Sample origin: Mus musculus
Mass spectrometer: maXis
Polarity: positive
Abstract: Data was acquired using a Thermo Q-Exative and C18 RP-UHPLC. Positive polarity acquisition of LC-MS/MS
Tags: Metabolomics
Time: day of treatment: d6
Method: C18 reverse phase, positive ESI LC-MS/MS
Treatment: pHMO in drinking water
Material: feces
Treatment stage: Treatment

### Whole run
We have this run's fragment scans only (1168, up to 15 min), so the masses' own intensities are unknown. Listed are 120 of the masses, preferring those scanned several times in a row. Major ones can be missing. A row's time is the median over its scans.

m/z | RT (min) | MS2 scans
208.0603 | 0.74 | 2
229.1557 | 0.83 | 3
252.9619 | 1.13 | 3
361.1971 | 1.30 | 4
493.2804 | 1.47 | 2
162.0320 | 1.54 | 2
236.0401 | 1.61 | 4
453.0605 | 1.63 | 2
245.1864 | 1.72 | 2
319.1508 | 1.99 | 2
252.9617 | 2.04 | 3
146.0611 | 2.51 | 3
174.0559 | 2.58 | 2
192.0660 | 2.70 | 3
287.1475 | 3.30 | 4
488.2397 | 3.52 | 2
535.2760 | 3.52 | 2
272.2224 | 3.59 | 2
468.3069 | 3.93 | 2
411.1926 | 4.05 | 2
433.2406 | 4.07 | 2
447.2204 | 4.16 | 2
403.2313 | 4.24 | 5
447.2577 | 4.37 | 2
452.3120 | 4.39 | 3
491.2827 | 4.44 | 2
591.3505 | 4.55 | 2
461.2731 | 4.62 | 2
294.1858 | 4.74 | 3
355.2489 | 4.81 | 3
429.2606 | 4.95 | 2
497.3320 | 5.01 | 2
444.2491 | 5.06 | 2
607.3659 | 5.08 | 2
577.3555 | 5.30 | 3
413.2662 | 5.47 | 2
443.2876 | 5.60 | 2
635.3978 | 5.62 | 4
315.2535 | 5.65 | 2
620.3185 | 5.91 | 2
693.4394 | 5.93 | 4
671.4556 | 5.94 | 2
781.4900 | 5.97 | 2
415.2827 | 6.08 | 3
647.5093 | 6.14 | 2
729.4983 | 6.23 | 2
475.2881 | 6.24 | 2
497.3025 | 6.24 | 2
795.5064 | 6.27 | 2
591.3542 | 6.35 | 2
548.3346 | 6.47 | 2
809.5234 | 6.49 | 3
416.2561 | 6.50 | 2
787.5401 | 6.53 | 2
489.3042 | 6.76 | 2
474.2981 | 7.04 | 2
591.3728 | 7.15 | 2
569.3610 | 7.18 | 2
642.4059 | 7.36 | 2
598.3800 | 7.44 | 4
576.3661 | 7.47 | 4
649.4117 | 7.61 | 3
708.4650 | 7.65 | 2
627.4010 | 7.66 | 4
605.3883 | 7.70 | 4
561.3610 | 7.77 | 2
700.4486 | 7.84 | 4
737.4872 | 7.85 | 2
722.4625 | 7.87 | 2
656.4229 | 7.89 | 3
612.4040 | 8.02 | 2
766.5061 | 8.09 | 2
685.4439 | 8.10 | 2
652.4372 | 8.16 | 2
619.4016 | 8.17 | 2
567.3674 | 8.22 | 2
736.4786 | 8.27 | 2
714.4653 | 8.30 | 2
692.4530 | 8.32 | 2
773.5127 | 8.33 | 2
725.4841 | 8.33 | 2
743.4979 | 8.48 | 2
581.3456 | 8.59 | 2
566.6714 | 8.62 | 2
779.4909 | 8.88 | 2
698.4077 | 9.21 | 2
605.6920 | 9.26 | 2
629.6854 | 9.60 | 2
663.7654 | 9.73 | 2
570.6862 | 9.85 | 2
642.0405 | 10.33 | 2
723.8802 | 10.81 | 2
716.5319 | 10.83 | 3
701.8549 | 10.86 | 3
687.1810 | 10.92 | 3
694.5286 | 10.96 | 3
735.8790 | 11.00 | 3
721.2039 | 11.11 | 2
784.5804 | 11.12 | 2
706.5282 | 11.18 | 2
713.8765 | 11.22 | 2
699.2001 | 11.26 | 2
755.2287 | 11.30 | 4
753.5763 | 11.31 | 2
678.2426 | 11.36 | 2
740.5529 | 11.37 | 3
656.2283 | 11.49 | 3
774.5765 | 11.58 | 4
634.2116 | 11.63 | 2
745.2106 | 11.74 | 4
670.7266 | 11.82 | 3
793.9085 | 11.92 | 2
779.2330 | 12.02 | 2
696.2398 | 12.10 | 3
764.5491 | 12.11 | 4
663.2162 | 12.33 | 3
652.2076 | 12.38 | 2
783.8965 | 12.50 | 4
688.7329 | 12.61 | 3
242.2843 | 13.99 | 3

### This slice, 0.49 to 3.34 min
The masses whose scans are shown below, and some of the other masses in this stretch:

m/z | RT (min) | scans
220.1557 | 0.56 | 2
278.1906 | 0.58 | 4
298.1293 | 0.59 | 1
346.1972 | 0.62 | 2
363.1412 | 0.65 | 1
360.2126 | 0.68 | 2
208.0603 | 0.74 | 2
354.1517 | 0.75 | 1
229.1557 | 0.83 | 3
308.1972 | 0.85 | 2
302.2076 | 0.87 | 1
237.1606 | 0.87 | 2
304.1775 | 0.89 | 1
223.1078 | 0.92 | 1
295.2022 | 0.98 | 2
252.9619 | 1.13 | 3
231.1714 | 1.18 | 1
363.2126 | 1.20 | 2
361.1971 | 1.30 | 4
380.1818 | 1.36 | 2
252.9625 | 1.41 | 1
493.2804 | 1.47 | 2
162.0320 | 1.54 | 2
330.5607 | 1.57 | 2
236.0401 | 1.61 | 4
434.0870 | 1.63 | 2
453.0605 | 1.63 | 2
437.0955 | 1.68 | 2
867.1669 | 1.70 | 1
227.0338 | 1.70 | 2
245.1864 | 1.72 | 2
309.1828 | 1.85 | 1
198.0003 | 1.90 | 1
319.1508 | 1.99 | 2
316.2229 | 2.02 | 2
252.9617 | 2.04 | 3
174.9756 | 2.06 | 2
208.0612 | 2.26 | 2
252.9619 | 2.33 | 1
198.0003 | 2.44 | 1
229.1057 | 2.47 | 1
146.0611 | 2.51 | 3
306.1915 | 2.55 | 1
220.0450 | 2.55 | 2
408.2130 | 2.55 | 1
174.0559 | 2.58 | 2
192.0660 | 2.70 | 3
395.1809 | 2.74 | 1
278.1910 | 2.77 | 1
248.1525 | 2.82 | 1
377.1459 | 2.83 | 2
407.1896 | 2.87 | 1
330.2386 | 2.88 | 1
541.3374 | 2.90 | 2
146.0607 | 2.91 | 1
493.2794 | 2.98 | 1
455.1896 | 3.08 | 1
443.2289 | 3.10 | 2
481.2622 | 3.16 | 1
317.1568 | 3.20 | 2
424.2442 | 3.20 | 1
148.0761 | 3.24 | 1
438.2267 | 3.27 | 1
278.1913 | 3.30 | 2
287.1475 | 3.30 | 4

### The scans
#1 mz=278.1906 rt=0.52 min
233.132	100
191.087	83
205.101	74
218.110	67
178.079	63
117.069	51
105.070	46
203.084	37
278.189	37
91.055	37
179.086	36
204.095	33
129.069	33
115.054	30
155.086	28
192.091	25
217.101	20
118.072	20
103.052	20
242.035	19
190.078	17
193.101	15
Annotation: The ion is C20H24N+. Class: Dibenzocycloheptenes.
Peak assignments: 278.189 = C20H24N+ precursor; 233.132 = C18H17+ (C2H7N lost); 205.101 = C16H13+ (C4H11N lost); 193.101 = C15H13+ (C5H11N lost); 191.087 = C15H11+ (C5H13N lost); 179.086 = C14H11+ (C6H13N lost); 155.086 = C12H11+; 117.069 = C9H9+; 115.054 = C9H7+; 105.070 = C8H9+; 91.055 = C7H7+

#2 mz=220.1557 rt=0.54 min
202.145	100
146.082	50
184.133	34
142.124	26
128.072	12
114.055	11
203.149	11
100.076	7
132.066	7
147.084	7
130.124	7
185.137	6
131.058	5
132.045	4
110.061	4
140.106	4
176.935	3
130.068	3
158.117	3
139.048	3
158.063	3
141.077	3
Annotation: Ion C10H22NO4+, likely [M+H]+ of C10H21NO4; structure open.
Peak assignments: 202.145 = C10H20NO3+ (H2O lost); 184.133 = C10H18NO2+ (2 H2O lost); 146.082 = C6H12NO3+ (C4H10O lost); 142.124 = C8H16NO+ (C2H6O3 lost); 132.066 = C5H10NO3+ (C5H12O lost); 130.124 = C7H16NO+ (C3H6O3 lost); 114.055 = C5H8NO2+; 100.076 = C5H10NO+
Ranked candidates for C10H21NO4 [M+H]+: Miglustat, CCCCN1CC(O)C(O)C(O)C1CO 0.50; CCCCCN1CC(O)C(O)C(O)C1O (in silico) 0.04; something else 0.46

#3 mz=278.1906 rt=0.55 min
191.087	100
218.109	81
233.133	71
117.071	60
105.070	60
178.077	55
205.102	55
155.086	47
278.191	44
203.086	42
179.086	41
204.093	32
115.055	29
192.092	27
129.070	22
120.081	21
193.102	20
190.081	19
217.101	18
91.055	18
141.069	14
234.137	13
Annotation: Tentative: Amitriptyline (C20H23N, [M+H]+), CN(C)CCC=C1c2ccccc2CCc2ccccc21, or a close isomer. (Benzenoids / Dibenzocycloheptenes).
Peak assignments: 278.191 = C20H24N+ precursor; 233.133 = C18H17+ (C2H7N lost); 205.102 = C16H13+ (C4H11N lost); 193.102 = C15H13+ (C5H11N lost); 191.087 = C15H11+ (C5H13N lost); 179.086 = C14H11+ (C6H13N lost); 155.086 = C12H11+; 141.069 = C11H9+; 129.070 = C10H9+; 117.071 = C9H9+; 115.055 = C9H7+; 105.070 = C8H9+; 91.055 = C7H7+

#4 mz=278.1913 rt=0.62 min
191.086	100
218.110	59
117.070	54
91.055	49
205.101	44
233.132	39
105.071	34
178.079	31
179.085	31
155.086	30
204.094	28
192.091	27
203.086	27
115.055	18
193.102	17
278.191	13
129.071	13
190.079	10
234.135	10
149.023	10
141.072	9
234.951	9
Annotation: Amitriptyline, C20H23N, [M+H]+, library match (level 2). SMILES CN(C)CCC=C1c2ccccc2CCc2ccccc21. (Dibenzocycloheptenes).
Peak assignments: 278.191 = C20H24N+ precursor; 233.132 = C18H17+ (C2H7N lost); 205.101 = C16H13+ (piece *C=C1c2ccccc2CCc2ccccc21); 193.102 = C15H13+ (C5H11N lost); 191.086 = C15H11+ (C5H13N lost); 179.085 = C14H11+ (C6H13N lost); 155.086 = C12H11+; 129.071 = C10H9+; 117.070 = C9H9+; 115.055 = C9H7+; 105.071 = C8H9+; 91.055 = C7H7+ benzyl/tropylium

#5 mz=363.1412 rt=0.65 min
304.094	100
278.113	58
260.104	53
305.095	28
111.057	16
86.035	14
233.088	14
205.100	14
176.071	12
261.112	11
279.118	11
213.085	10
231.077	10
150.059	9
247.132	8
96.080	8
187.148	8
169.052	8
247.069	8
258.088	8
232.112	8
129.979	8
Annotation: By mass alone: 111.057 C5H7N2O+. No confident formula. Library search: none.

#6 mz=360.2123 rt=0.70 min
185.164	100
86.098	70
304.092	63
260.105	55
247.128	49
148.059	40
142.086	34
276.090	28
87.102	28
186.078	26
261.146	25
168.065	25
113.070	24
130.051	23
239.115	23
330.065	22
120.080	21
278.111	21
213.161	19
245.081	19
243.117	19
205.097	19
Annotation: Best ion formula, uncertain: C16H30N3O6+. A better scan would help confirm this.

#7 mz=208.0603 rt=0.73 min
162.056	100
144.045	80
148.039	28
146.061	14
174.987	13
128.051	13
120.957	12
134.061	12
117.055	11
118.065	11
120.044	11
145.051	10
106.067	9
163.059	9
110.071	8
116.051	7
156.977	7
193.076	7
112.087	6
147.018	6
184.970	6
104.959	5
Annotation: The ion is C10H10NO4+.
Peak assignments: 162.056 = C9H8NO2+ (CH2O2 lost); 148.039 = C8H6NO2+ (C2H4O2 lost); 146.061 = C9H8NO+ (CH2O3 lost); 144.045 = C9H6NO+ (CH2O2 + H2O lost); 134.061 = C8H8NO+ (C2H2O3 lost); 128.051 = C9H6N+ (CH4O4 lost); 120.044 = C7H6NO+ (C3H4O3 lost); 118.065 = C8H8N+ (C2H2O4 lost); 116.051 = C8H6N+ (C2H4O4 lost)

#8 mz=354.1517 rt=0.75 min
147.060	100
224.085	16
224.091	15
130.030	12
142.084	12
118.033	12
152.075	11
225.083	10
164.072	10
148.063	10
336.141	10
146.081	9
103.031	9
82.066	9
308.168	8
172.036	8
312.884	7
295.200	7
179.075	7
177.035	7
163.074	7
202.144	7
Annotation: By mass alone: 146.081 C6H12NO3+, 82.066 C5H8N+. No confident formula. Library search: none.

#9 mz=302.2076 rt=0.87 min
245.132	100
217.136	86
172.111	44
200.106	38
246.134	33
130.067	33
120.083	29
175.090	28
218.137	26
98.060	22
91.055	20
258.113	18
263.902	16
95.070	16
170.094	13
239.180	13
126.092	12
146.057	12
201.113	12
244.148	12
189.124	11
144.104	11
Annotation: Best ion formula, uncertain: C14H28N3O4+. This spectrum alone may not be enough to confirm it.

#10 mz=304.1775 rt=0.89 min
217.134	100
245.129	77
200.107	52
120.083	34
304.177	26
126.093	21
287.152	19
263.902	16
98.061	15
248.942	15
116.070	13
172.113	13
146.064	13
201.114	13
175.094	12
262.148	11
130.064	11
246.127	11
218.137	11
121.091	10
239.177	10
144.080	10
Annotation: Likely N=C(N)NCCCC1NC(=O)C(Cc2ccccc2)NC1=O or a close isomer (C15H21N5O2, [M+H]+).
Peak assignments: 304.177 = C15H22N5O2+ precursor; 287.152 = C15H19N4O2+ (NH3 lost); 245.129 = C14H17N2O2+ (CH5N3 lost); 217.134 = C13H17N2O+ (C2H5N3O lost); 201.114 = C11H13N4+; 200.107 = C13H14NO+; 172.113 = C12H14N+; 144.080 = C10H10N+; 126.093 = C7H12NO+; 116.070 = C5H10NO2+; 98.061 = C5H8NO+

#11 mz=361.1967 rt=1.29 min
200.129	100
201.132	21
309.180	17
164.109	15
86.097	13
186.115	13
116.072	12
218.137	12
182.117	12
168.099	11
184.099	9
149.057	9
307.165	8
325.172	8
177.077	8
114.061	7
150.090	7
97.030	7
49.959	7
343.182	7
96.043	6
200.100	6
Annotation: The ion is C16H29N2O7+.
Peak assignments: 307.165 = C16H23N2O4+ (3 H2O lost); 200.129 = C10H18NO3+; 182.117 = C10H16NO2+; 177.077 = C7H13O5+; 149.057 = C4H9N2O4+; 116.072 = C5H10NO2+; 97.030 = C5H5O2+; 96.043 = C5H6NO+; 86.097 = C5H12N+

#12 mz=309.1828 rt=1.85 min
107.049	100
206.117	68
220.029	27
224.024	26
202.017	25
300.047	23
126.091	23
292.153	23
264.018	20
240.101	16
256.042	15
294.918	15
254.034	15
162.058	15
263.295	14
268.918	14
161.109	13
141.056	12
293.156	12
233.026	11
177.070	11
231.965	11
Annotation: Best ion formula, uncertain: C16H25N2O4+. A better scan would help confirm this. Some main peaks are unassigned, so the spectrum may be mixed.

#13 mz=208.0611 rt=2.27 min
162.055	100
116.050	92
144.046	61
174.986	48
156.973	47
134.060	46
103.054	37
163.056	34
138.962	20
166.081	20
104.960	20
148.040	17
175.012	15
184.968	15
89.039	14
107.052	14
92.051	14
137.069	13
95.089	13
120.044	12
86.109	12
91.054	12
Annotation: The ion is C10H10NO4+. Some main peaks are unassigned, so the spectrum may be mixed.

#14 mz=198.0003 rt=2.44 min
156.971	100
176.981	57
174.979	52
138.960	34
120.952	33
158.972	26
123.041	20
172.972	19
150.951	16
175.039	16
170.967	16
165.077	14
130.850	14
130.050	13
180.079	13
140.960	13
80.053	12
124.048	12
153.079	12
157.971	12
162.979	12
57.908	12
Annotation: Likely inorganic or metal-containing ion. A better scan would help confirm this.

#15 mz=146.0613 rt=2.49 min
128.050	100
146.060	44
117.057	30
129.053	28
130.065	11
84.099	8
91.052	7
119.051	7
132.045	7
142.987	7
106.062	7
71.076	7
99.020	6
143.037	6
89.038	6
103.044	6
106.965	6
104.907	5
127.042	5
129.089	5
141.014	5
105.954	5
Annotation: The ion is C9H8NO+.
Peak assignments: 146.060 = C9H8NO+ precursor; 132.045 = C8H6NO+ (CH2 lost); 128.050 = C9H6N+ (H2O lost); 89.038 = C7H5+ (C2H3NO lost)

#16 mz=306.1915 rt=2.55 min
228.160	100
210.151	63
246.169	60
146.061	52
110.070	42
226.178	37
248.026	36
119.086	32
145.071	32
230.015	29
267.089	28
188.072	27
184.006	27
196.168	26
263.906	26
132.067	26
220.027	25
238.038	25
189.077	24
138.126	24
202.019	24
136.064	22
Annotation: Losses from the precursor: C2H4O2 to 246.169. Tentative formulas, best first: C14H28NO6+ 0.29. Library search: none.

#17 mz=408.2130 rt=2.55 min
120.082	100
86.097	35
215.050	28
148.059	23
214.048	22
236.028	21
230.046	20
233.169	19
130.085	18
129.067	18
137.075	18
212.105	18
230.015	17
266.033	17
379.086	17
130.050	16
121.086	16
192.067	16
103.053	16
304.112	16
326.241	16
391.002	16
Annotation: Ion C20H30N3O6+, likely [M+H]+ of C20H29N3O6; structure open. A better scan would help confirm this.
Peak assignments: 192.067 = C10H10NO3+; 130.050 = C5H8NO3+; 129.067 = C5H9N2O2+; 120.082 = C8H10N+; 86.097 = C5H12N+
Ranked candidates for C20H29N3O6 [M+H]+: Leu-Phe-Glu, CC(C)CC(N)C(=O)NC(Cc1ccccc1)C(=O)NC(CCC(=O)O)C(=O)O 0.07; Phe-Leu-Glu, CC(C)CC(NC(=O)C(N)Cc1ccccc1)C(=O)NC(CCC(=O)O)C(=O)O 0.06; something else 0.87

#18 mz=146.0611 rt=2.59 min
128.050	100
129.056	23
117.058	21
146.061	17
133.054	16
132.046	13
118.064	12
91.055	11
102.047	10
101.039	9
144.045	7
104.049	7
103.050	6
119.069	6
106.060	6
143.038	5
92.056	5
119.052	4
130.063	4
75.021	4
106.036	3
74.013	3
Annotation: The ion is C9H8NO+. May be an in-source fragment.
Peak assignments: 146.061 = C9H8NO+ precursor; 128.050 = C9H6N+ (H2O lost); 118.064 = C8H8N+ (CO lost); 104.049 = C7H6N+ (C2H2O lost); 101.039 = C8H5+ (CH3NO lost); 91.055 = C7H7+ (C2HNO lost)

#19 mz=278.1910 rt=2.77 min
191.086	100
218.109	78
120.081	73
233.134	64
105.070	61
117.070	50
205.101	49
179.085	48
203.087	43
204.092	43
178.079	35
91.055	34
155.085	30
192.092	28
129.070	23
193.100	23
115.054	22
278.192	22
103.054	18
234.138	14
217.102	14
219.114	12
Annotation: [M+H]+ of C20H23N. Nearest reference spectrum Amitriptyline, CN(C)CCC=C1c2ccccc2CCc2ccccc21; the fit is partial, so an isomer is as likely. (Benzenoids / Dibenzocycloheptenes).
Peak assignments: 278.192 = C20H24N+ precursor; 233.134 = C18H17+ (C2H7N lost); 205.101 = C16H13+ (C4H11N lost); 191.086 = C15H11+ (C5H13N lost); 179.085 = C14H11+ (C6H13N lost); 155.085 = C12H11+; 129.070 = C10H9+; 117.070 = C9H9+; 115.054 = C9H7+; 105.070 = C8H9+; 103.054 = C8H7+; 91.055 = C7H7+

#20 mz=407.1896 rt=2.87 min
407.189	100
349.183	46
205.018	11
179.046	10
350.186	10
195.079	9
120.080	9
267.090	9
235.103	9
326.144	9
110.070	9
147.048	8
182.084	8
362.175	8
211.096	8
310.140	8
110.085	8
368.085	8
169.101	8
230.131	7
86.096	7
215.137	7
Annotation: By mass alone: 86.096 C5H12N+. Commonly read as 86.096 (leucine or isoleucine immonium), though other structures fit. No confident formula. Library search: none.

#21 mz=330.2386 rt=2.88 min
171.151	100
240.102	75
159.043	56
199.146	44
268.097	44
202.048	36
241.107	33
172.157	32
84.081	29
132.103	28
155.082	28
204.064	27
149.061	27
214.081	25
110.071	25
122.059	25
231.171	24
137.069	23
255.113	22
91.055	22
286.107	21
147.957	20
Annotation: The ion is C16H32N3O4+. A better scan would help confirm this. Some main peaks are unassigned, so the spectrum may be mixed.

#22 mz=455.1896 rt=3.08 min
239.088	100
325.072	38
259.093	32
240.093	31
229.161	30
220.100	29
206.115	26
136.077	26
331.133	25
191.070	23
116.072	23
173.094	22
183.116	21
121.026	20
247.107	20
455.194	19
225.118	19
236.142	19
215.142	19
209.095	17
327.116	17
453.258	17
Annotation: By mass alone: 136.077 C8H10NO+, 116.072 C5H10NO2+. Commonly read as 136.077 (tyrosine immonium), though other structures fit. No confident formula. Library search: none.

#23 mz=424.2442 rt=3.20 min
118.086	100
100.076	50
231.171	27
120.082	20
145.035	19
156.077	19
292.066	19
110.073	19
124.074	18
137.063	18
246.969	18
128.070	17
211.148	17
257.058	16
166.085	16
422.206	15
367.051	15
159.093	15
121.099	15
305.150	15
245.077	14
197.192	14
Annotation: By mass alone: 120.082 C8H10N+, 118.086 C5H12NO2+. Commonly read as 120.082 (phenylalanine immonium), though other structures fit. No confident formula. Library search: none.

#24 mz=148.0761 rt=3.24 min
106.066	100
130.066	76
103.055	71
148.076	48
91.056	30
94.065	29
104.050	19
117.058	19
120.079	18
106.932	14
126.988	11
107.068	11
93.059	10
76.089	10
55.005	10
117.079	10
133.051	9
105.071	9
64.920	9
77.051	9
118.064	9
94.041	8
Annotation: [M+H]+ of C9H9NO, probably O=C1CCc2ccccc2N1.
Peak assignments: 148.076 = C9H10NO+ precursor; 130.066 = C9H8N+ (H2O lost); 106.066 = C7H8N+ (C2H2O lost); 105.071 = C8H9+ (HNCO lost); 104.050 = C7H6N+ (C2H4O lost); 103.055 = C8H7+ (CH3NO lost); 94.065 = C6H8N+ (C3H2O lost)
Ranked candidates for C9H9NO [M+H]+: O=C1CCc2ccccc2N1 0.71; 1,4-dihydroquinolin-3-ol, OC1=CNc2ccccc2C1 0.05; something else 0.24

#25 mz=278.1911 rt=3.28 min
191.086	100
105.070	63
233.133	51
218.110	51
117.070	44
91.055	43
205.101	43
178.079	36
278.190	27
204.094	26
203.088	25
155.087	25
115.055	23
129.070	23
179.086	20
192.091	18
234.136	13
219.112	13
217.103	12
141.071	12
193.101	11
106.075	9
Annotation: Amitriptyline, C20H23N, [M+H]+, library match (level 2). SMILES CN(C)CCC=C1c2ccccc2CCc2ccccc21. Belongs to Dibenzocycloheptenes.
Peak assignments: 278.190 = C20H24N+ precursor; 233.133 = C18H17+ (C2H7N lost); 205.101 = C16H13+ (piece *C=C1c2ccccc2CCc2ccccc21); 193.101 = C15H13+ (C5H11N lost); 191.086 = C15H11+ (C5H13N lost); 179.086 = C14H11+ (C6H13N lost); 155.087 = C12H11+; 141.071 = C11H9+; 129.070 = C10H9+; 117.070 = C9H9+; 115.055 = C9H7+; 105.070 = C8H9+; 91.055 = C7H7+ benzyl/tropylium

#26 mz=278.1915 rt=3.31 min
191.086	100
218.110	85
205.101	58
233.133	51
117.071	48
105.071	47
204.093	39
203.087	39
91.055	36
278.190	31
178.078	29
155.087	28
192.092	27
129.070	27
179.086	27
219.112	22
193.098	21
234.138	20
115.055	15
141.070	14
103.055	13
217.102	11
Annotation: The ion is C20H24N+. Class: Dibenzocycloheptenes.
Peak assignments: 278.190 = C20H24N+ precursor; 233.133 = C18H17+ (C2H7N lost); 205.101 = C16H13+ (C4H11N lost); 191.086 = C15H11+ (C5H13N lost); 179.086 = C14H11+ (C6H13N lost); 155.087 = C12H11+; 141.070 = C11H9+; 129.070 = C10H9+; 117.071 = C9H9+; 115.055 = C9H7+; 105.071 = C8H9+; 103.055 = C8H7+; 91.055 = C7H7+

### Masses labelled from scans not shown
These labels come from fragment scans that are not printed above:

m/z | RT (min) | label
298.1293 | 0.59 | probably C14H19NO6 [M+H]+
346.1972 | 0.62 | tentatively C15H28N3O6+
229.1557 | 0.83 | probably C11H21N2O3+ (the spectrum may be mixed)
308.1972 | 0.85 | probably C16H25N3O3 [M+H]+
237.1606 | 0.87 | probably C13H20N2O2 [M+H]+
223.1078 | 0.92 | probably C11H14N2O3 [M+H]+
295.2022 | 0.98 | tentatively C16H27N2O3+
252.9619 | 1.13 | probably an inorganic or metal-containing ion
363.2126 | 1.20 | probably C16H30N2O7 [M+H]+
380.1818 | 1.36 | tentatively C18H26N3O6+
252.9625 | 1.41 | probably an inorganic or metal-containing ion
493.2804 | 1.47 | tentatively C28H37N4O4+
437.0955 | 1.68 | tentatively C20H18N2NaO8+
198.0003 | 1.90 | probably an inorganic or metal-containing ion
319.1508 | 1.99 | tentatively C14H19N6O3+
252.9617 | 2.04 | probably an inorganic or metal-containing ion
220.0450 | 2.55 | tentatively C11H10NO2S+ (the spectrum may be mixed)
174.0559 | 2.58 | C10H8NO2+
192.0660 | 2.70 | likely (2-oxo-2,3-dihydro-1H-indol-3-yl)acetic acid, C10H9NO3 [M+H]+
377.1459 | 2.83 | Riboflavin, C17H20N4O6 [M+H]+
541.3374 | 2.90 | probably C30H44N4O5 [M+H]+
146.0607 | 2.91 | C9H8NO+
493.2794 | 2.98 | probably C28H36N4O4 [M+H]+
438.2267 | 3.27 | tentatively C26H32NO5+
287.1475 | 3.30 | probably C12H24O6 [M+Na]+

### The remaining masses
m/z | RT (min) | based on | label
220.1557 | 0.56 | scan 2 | probably C10H21NO4 [M+H]+
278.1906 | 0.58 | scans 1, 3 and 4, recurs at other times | putatively Amitriptyline, C20H23N [M+H]+ (perhaps background, or a peak's tail)
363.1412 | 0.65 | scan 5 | no label
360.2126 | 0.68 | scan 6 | tentatively C16H30N3O6+
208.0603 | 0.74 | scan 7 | C10H10NO4+
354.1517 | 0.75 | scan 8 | no label
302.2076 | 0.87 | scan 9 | tentatively C14H28N3O4+
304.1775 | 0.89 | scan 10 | likely N=C(N)NCCCC1NC(=O)C(Cc2ccccc2)NC1=O or an isomer, C15H21N5O2 [M+H]+
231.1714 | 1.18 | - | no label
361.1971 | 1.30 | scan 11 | C16H29N2O7+
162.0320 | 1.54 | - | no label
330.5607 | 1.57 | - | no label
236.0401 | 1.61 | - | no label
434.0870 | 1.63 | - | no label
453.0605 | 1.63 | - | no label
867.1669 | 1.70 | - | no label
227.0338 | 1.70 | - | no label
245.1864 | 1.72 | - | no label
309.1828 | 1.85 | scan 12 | tentatively C16H25N2O4+ (the spectrum may be mixed)
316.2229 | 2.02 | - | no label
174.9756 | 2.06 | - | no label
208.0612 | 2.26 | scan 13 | probably C10H10NO4+ (the spectrum may be mixed)
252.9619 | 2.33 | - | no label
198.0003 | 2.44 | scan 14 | probably an inorganic or metal-containing ion
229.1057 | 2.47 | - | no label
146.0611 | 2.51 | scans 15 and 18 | C9H8NO+
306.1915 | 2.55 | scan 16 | no label
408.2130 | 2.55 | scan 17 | probably C20H29N3O6 [M+H]+
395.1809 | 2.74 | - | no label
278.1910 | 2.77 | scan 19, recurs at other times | tentatively Amitriptyline or an isomer, C20H23N [M+H]+ (perhaps background, or a peak's tail)
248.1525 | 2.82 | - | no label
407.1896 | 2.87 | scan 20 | no label
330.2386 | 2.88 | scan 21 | probably C16H32N3O4+ (the spectrum may be mixed)
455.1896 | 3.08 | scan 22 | no label
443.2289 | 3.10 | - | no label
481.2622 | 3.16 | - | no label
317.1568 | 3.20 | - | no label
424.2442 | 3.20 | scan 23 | no label
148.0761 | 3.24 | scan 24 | likely O=C1CCc2ccccc2N1, C9H9NO [M+H]+
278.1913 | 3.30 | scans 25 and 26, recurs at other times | putatively Amitriptyline, C20H23N [M+H]+ (perhaps background, or a peak's tail)